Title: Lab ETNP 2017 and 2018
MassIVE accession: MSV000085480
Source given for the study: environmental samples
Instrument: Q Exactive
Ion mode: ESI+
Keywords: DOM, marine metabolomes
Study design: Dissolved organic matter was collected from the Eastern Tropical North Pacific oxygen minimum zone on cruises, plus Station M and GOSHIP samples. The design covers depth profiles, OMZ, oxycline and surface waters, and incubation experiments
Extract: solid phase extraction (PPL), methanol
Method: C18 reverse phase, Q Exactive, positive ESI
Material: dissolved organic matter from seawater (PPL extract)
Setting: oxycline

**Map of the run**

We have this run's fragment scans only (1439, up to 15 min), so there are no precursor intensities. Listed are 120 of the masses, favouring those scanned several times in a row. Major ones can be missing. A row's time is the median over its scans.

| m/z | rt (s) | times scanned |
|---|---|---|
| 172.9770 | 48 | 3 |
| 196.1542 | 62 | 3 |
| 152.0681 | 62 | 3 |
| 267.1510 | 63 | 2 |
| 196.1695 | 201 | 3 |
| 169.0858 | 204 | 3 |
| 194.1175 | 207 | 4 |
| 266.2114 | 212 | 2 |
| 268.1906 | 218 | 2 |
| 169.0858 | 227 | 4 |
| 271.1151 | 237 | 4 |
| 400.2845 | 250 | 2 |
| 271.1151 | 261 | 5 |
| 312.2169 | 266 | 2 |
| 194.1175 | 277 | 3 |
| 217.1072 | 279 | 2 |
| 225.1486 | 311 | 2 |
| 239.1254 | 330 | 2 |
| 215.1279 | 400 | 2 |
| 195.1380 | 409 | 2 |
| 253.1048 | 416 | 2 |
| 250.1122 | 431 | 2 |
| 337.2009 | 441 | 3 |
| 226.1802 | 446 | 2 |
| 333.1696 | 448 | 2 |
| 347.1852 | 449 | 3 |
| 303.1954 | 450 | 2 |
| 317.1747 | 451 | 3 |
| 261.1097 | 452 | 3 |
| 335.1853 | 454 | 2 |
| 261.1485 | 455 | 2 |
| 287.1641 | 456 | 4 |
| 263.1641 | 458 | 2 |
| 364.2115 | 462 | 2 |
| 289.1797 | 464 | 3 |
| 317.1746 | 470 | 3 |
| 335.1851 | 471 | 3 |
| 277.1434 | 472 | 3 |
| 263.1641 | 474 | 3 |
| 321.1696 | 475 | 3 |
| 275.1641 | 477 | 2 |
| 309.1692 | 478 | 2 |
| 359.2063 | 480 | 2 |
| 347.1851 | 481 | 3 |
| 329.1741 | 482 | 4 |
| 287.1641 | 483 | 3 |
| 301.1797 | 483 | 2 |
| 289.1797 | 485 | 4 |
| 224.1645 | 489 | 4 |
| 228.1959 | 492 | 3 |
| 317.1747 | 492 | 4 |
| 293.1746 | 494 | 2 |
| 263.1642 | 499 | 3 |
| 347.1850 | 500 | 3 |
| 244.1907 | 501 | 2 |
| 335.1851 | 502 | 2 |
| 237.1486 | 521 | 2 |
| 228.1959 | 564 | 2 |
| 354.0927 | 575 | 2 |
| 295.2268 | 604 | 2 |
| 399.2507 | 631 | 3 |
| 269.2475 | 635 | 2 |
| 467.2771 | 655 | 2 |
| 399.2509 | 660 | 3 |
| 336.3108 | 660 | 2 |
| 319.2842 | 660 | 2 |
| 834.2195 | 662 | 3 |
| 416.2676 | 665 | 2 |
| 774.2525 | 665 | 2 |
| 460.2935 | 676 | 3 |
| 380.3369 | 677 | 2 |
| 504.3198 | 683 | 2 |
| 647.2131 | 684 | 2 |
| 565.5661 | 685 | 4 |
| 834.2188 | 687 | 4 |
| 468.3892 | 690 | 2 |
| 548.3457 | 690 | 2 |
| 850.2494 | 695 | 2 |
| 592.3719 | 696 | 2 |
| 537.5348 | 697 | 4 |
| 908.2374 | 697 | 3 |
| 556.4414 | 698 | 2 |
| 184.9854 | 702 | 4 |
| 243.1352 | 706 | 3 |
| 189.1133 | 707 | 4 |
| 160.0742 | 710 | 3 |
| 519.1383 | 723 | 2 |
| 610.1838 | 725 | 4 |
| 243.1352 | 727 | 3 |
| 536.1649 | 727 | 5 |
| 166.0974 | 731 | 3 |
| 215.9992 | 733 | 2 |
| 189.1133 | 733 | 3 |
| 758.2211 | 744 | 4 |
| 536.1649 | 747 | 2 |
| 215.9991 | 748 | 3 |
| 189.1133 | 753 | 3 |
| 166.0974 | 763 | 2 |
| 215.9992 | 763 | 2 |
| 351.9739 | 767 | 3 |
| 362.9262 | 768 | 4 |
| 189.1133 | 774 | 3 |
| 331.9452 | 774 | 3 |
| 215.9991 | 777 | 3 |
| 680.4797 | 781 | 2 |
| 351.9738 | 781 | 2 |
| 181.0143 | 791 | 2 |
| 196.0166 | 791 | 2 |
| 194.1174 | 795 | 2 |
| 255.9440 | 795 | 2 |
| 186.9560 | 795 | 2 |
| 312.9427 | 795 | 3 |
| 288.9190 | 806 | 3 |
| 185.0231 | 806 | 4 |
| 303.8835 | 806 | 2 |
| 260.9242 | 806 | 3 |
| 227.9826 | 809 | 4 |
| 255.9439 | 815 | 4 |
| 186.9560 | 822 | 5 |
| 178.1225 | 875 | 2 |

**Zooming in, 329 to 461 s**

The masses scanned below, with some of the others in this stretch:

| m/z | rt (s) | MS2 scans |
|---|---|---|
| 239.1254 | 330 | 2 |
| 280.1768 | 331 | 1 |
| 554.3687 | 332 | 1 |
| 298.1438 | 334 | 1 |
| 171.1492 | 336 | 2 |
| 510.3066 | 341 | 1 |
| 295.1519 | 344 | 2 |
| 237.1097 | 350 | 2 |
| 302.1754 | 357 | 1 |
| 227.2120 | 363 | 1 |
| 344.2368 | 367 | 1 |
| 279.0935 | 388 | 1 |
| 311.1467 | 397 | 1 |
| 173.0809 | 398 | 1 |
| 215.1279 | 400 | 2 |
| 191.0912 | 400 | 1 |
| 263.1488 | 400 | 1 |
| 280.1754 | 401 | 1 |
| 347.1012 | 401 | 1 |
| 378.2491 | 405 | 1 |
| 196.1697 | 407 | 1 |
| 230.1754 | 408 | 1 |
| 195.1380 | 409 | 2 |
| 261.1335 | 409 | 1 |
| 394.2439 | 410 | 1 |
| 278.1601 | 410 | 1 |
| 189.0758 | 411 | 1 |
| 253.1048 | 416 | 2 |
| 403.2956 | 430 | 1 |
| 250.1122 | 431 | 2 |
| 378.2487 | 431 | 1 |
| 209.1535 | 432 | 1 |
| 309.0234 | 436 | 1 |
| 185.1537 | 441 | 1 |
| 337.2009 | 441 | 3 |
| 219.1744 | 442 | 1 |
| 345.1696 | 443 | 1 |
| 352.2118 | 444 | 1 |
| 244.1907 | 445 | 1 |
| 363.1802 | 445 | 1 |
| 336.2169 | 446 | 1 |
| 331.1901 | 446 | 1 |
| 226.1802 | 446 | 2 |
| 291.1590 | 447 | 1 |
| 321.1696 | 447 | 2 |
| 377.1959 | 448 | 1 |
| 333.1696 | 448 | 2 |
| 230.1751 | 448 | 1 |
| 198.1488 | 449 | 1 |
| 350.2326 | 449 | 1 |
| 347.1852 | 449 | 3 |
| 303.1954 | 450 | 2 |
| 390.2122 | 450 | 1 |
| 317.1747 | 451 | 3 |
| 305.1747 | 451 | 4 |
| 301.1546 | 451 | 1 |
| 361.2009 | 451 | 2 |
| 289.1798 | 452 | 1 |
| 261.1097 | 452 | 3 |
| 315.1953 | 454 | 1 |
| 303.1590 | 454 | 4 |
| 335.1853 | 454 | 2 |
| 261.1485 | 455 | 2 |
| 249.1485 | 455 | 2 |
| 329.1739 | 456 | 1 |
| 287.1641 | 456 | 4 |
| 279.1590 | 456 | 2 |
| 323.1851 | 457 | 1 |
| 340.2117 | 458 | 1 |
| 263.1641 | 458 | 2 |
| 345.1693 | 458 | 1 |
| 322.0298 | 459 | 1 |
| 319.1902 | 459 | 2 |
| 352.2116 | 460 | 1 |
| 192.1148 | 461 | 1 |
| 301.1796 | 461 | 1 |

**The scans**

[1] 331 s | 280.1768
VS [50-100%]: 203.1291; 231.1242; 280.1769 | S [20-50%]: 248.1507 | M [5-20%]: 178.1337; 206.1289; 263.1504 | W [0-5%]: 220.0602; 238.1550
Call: Ion C13H22N5O2+, likely [M+H]+ of C13H21N5O2; structure open. (p = 0.93)

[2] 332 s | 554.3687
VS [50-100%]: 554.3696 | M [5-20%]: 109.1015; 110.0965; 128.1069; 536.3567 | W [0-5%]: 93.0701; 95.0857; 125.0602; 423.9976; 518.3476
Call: Level 4: C30H51NO8 | [M+H]+.

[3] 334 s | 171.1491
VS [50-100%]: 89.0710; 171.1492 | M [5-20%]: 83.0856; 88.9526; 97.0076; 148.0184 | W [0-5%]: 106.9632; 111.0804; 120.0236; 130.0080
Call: Ion C9H19N2O+, likely [M+H]+ of C9H18N2O; structure open. (p = 0.92).
Chance of each structure for C9H18N2O [M+H]+:
- 2-amino-N-cyclohexylpropanamide, CC(N)C(=O)NC1CCCCC1: 0.08
- 2-(methylamino)-N-(1-methylcyclopentyl)acetamide, CNCC(=O)NC1(C)CCCC1: 0.04
- 1-Cyclohexyl-3-ethylurea, CCNC(=O)NC1CCCCC1: 0.04
- not listed: 0.84

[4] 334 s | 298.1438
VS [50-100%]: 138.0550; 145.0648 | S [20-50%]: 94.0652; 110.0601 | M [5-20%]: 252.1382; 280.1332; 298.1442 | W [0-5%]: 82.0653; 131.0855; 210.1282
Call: Ion C18H20NO3+, likely [M+H]+ of C18H19NO3; structure open. (p = 0.91)

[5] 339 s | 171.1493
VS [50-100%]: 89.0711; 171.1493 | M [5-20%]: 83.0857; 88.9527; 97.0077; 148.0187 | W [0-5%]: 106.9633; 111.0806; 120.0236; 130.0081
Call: Ion C9H19N2O+, likely [M+H]+ of C9H18N2O; structure open. (p = 0.92).
Chance of each structure for C9H18N2O [M+H]+:
- 2-amino-N-cyclohexylpropanamide, CC(N)C(=O)NC1CCCCC1: 0.08
- 2-(methylamino)-N-(1-methylcyclopentyl)acetamide, CNCC(=O)NC1(C)CCCC1: 0.04
- 1-Cyclohexyl-3-ethylurea, CCNC(=O)NC1CCCCC1: 0.04
- not listed: 0.84

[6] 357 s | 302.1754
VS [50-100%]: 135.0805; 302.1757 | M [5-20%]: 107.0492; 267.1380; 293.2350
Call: Composition C18H24NO3+; not identified further. (p = 1.00) Likely class: Benzene and substituted derivatives.

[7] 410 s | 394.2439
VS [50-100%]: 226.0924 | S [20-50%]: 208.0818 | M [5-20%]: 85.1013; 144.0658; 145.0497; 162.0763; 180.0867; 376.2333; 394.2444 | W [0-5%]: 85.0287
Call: Composition C18H36NO8+; not identified further. (p = 0.99)

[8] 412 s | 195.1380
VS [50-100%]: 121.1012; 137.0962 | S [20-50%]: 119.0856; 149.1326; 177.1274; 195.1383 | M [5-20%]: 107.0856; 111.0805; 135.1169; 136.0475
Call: Composition C12H19O2+; not identified further. (p = 1.00)

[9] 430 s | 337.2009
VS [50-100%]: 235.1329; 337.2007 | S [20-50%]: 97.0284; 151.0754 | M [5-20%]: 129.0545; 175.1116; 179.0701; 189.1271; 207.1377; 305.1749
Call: Ion C19H29O5+, likely [M+H]+ of C19H28O5; structure open. (p = 0.82)

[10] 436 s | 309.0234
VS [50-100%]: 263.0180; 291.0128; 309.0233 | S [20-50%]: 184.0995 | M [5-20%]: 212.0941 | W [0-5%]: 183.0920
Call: Ion C13H14BrN2O2+, likely [M+H]+ of C13H13BrN2O2; structure open. (p = 0.93)

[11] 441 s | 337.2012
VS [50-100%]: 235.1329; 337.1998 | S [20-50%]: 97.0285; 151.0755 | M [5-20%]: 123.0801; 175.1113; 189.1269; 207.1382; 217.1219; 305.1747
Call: Composition C19H29O5+; not identified further. (p = 1.00)

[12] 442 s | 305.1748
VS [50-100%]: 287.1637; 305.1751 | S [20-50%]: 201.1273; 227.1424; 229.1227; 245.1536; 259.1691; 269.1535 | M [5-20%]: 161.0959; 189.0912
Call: Composition C18H25O4+; not identified further. (p = 1.00)

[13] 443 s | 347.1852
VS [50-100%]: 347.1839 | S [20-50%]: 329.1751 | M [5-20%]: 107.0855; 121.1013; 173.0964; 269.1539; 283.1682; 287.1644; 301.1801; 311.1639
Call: Composition C20H27O5+; not identified further. (p = 1.00)

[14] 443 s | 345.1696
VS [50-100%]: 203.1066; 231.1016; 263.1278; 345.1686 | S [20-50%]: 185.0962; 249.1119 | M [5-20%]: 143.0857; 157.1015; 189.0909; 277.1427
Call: Composition C20H25O5+; not identified further. (p = 1.00)

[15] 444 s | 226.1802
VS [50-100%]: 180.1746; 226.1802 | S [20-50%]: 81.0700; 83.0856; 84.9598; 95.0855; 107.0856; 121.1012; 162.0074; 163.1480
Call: Composition C13H24NO2+; not identified further. (p = 1.00).
Chance of each structure:
- 13-amino-13-oxotridecanoic acid, NC(=O)CCCCCCCCCCCC(=O)O as [M+H-H2O]+ (in silico): 0.07
- 12-cyanododecanoic acid, N#CCCCCCCCCCCCC(=O)O as [M+H]+: 0.04
- not listed: 0.89

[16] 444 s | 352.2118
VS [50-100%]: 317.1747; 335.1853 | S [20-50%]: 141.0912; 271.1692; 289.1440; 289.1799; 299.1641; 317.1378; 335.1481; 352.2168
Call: Ion C19H30NO5+, likely [M+NH4]+ of C19H26O5; structure open. (p = 0.94)

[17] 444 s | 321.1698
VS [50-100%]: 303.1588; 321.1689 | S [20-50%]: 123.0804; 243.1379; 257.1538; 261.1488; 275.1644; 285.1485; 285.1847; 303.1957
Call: Ion C18H25O5+, likely [M+H]+ of C18H24O5; structure open. (p = 0.90)

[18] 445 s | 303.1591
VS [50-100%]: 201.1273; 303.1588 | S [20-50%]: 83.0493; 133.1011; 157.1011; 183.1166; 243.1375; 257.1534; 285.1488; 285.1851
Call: Composition C18H23O4+; not identified further. (p = 0.99)

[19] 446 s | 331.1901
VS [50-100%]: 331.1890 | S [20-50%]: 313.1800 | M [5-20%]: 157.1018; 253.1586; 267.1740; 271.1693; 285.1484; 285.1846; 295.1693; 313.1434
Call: Composition C20H27O4+; not identified further. (p = 0.99)

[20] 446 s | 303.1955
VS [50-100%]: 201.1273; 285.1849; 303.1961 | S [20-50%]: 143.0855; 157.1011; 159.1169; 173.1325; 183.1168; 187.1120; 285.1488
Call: Composition C19H27O3+; not identified further. (p = 1.00).
Chance of each structure for C19H26O3 [M+H]+:
- 19-hydroxyandrost-4-ene-3,17-dione, CC12CCC3C(CCC4=CC(=O)CCC43CO)C1CCC2=O: 0.12
- 11-Ketotestosterone, CC12CCC(=O)C=C1CCC1C2C(=O)CC2(C)C(O)CCC12: 0.03
- not listed: 0.85

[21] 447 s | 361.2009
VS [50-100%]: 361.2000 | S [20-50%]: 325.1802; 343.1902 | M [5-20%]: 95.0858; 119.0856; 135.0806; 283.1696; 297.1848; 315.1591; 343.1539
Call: Composition C21H29O5+; not identified further. (p = 1.00)

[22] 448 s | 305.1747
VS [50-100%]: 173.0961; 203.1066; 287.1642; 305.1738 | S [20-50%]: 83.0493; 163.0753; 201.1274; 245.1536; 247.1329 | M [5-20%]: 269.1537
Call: Composition C18H25O4+; not identified further. (p = 1.00)

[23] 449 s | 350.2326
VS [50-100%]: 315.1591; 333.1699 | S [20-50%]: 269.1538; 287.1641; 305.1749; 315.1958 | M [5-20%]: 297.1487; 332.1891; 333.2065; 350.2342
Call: Precursor loses NH3 to 333.2065, H2O + NH3 to 315.1958, C2H7N to 305.1749. Ion C20H32NO4+, likely [M+NH4]+ of C20H28O4; structure open.

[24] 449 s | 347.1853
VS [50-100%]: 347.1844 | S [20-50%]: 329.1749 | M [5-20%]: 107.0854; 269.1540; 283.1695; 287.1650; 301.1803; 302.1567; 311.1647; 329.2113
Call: Composition C20H27O5+; not identified further. (p = 1.00)

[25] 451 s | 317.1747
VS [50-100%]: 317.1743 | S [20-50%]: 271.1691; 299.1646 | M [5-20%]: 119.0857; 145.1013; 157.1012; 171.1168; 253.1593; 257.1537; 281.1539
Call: Composition C19H25O4+; not identified further. (p = 1.00)

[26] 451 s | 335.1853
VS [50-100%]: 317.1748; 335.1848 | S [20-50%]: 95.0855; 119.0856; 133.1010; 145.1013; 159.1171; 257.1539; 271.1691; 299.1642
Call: Composition C19H27O5+; not identified further. (p = 1.00)

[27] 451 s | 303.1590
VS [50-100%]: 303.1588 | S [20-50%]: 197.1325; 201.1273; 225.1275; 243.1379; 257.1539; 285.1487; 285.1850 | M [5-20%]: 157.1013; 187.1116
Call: Composition C18H23O4+; not identified further. (p = 1.00)

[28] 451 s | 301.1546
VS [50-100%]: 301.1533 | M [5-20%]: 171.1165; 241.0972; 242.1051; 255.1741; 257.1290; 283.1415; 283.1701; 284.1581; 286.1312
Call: Best ion formula, uncertain: C17H21N2O3+. (p = 0.52)

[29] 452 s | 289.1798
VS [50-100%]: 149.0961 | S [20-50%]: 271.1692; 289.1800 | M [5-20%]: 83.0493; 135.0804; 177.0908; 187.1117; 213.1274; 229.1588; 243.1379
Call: Composition C18H25O3+; not identified further. (p = 1.00)

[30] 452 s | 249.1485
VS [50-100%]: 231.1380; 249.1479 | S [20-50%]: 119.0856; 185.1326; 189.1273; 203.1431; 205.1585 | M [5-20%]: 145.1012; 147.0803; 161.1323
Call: Ion C15H21O3+, likely [M+H]+ of C15H20O3; structure open. (p = 0.80)

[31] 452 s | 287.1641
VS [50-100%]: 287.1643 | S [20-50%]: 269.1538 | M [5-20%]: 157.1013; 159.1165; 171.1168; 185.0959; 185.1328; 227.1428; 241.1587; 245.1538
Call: Composition C18H23O3+; not identified further. (p = 1.00)

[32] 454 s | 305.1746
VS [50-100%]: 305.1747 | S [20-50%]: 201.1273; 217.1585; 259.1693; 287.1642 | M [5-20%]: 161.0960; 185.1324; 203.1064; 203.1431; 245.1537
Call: Composition C18H25O4+; not identified further. (p = 1.00)

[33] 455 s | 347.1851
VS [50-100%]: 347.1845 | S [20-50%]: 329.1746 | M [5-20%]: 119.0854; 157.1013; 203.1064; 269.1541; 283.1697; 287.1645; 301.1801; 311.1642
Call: Composition C20H27O5+; not identified further. (p = 1.00)

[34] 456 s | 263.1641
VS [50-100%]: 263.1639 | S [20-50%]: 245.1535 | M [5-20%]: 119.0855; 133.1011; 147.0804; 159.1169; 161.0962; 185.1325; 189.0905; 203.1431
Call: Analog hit: artemisinin | CC1CCC2C(C)C(=O)OC3OC4(C)CCC1C32OO4 | [M+H-H2O]+ | delta -1.9793 | +CH2 -O. Ion formula C16H23O3+. The formula is firmer than the structure.

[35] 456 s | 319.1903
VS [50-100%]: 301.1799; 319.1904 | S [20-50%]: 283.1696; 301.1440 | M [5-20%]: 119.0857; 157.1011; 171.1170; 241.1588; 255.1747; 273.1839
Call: Composition C19H27O4+; not identified further. (p = 1.00)

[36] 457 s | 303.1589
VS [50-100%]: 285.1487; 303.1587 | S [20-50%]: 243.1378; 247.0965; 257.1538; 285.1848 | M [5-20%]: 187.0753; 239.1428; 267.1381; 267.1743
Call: Composition C18H23O4+; not identified further. (p = 1.00)

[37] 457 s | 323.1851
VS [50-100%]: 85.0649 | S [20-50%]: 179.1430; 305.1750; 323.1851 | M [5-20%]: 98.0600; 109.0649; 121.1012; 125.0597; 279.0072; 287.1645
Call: Composition C18H27O5+; not identified further. (p = 1.00)

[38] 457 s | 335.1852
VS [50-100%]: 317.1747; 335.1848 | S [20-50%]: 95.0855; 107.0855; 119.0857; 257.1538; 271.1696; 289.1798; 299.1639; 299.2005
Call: Composition C19H27O5+; not identified further. (p = 1.00)

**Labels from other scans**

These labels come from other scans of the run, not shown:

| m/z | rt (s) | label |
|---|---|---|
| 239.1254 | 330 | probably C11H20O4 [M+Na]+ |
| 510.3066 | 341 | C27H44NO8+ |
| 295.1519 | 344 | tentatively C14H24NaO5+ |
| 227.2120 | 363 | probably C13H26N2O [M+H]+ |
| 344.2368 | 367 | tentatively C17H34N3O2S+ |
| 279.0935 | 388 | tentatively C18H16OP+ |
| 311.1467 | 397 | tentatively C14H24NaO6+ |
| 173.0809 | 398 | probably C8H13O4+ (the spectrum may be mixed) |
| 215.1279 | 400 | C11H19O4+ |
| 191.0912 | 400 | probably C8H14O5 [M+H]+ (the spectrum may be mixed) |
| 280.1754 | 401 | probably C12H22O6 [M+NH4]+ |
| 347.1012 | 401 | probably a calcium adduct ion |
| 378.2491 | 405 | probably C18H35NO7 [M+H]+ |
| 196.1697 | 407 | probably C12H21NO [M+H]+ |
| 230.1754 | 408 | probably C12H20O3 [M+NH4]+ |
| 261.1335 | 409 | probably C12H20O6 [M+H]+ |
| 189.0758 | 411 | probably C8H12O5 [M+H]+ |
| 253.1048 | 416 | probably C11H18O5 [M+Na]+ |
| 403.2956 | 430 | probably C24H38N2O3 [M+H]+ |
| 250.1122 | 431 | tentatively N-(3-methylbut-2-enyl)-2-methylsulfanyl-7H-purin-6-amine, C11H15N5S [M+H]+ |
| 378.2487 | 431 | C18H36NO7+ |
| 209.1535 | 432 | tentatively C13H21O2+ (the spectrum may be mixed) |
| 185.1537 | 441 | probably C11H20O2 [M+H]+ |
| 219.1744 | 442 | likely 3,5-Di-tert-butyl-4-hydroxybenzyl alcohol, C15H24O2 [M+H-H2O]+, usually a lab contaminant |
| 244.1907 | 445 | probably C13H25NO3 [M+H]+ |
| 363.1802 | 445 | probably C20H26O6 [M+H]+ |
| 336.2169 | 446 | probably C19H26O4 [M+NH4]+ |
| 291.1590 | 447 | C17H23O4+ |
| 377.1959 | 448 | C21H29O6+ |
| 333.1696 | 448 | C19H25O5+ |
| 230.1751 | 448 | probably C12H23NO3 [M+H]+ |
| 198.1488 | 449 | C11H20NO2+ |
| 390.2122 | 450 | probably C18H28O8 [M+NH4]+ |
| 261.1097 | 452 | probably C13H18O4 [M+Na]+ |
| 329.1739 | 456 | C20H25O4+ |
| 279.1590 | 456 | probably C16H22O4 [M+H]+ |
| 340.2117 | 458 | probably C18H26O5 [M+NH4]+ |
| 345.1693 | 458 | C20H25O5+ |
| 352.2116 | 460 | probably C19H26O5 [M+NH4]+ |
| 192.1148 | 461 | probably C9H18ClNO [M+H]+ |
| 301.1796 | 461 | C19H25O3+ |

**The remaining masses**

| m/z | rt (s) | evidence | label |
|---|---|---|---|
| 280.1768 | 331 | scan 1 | probably C13H21N5O2 [M+H]+ |
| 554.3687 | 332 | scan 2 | probably C30H51NO8 [M+H]+ |
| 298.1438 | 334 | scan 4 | probably C18H19NO3 [M+H]+ |
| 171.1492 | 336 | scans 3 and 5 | probably C9H18N2O [M+H]+ |
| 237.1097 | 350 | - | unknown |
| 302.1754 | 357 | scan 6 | C18H24NO3+ |
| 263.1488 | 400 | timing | probably [M+H]+ of the molecule that gives 280.1754 (C12H22O6) |
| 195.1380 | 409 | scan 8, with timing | probably [M+H-H2O]+ of the molecule that gives 230.1754 (C12H20O3) |
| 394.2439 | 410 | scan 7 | C18H36NO8+ |
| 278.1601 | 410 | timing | probably [M+NH4]+ of the molecule that gives 261.1335 (C12H20O6) |
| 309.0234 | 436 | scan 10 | probably C13H13BrN2O2 [M+H]+ |
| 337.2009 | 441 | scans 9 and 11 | probably C19H28O5 [M+H]+ |
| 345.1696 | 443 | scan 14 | C20H25O5+ |
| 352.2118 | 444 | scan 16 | probably C19H26O5 [M+NH4]+ |
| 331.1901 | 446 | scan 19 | C20H27O4+ |
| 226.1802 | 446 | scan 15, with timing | probably [M+H-H2O]+ of the molecule that gives 244.1907 (C13H25NO3) |
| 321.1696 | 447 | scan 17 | probably C18H24O5 [M+H]+ |
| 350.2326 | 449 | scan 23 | probably C20H28O4 [M+NH4]+ |
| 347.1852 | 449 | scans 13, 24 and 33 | C20H27O5+ |
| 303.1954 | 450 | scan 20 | C19H27O3+ |
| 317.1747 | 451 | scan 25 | C19H25O4+ |
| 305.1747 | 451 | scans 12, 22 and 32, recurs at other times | C18H25O4+ (perhaps background, or a peak's tail) |
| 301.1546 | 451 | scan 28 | tentatively C17H21N2O3+ |
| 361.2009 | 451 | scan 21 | C21H29O5+ |
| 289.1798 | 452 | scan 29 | C18H25O3+ |
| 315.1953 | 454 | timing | probably [M+H-H2O]+ of the molecule that gives 350.2326 (C20H28O4) |
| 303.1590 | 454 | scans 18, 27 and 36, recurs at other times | C18H23O4+ (perhaps background, or a peak's tail) |
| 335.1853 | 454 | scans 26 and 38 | C19H27O5+ |
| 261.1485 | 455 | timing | probably [M+H-H2O]+ of the molecule that gives 279.1590 (C16H22O4) |
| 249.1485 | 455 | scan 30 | probably C15H20O3 [M+H]+ |
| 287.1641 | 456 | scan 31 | C18H23O3+ |
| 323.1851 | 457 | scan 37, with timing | probably [M+H]+ of the molecule that gives 340.2117 (C18H26O5) |
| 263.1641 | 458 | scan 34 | C16H23O3+ |
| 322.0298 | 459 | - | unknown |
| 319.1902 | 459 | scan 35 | C19H27O4+ |

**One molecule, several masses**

- At 401 s, 2 masses probably come from one molecule, C12H22O6: 280.1754 [M+NH4]+ and 263.1488 [M+H]+.
- At 408 s, 2 masses probably come from one molecule, C12H20O3: 230.1754 [M+NH4]+ and 195.1380 [M+H-H2O]+.
- At 409 s, 2 masses probably come from one molecule, C12H20O6: 261.1335 [M+H]+ and 278.1601 [M+NH4]+.
- At 445 s, 2 masses probably come from one molecule, C13H25NO3: 244.1907 [M+H]+ and 226.1802 [M+H-H2O]+.
- At 449 s, 2 masses probably come from one molecule, C20H28O4: 350.2326 [M+NH4]+ and 315.1953 [M+H-H2O]+.
- At 456 s, 2 masses probably come from one molecule, C16H22O4: 279.1590 [M+H]+ and 261.1485 [M+H-H2O]+.
- At 458 s, 2 masses probably come from one molecule, C18H26O5: 340.2117 [M+NH4]+ and 323.1851 [M+H]+.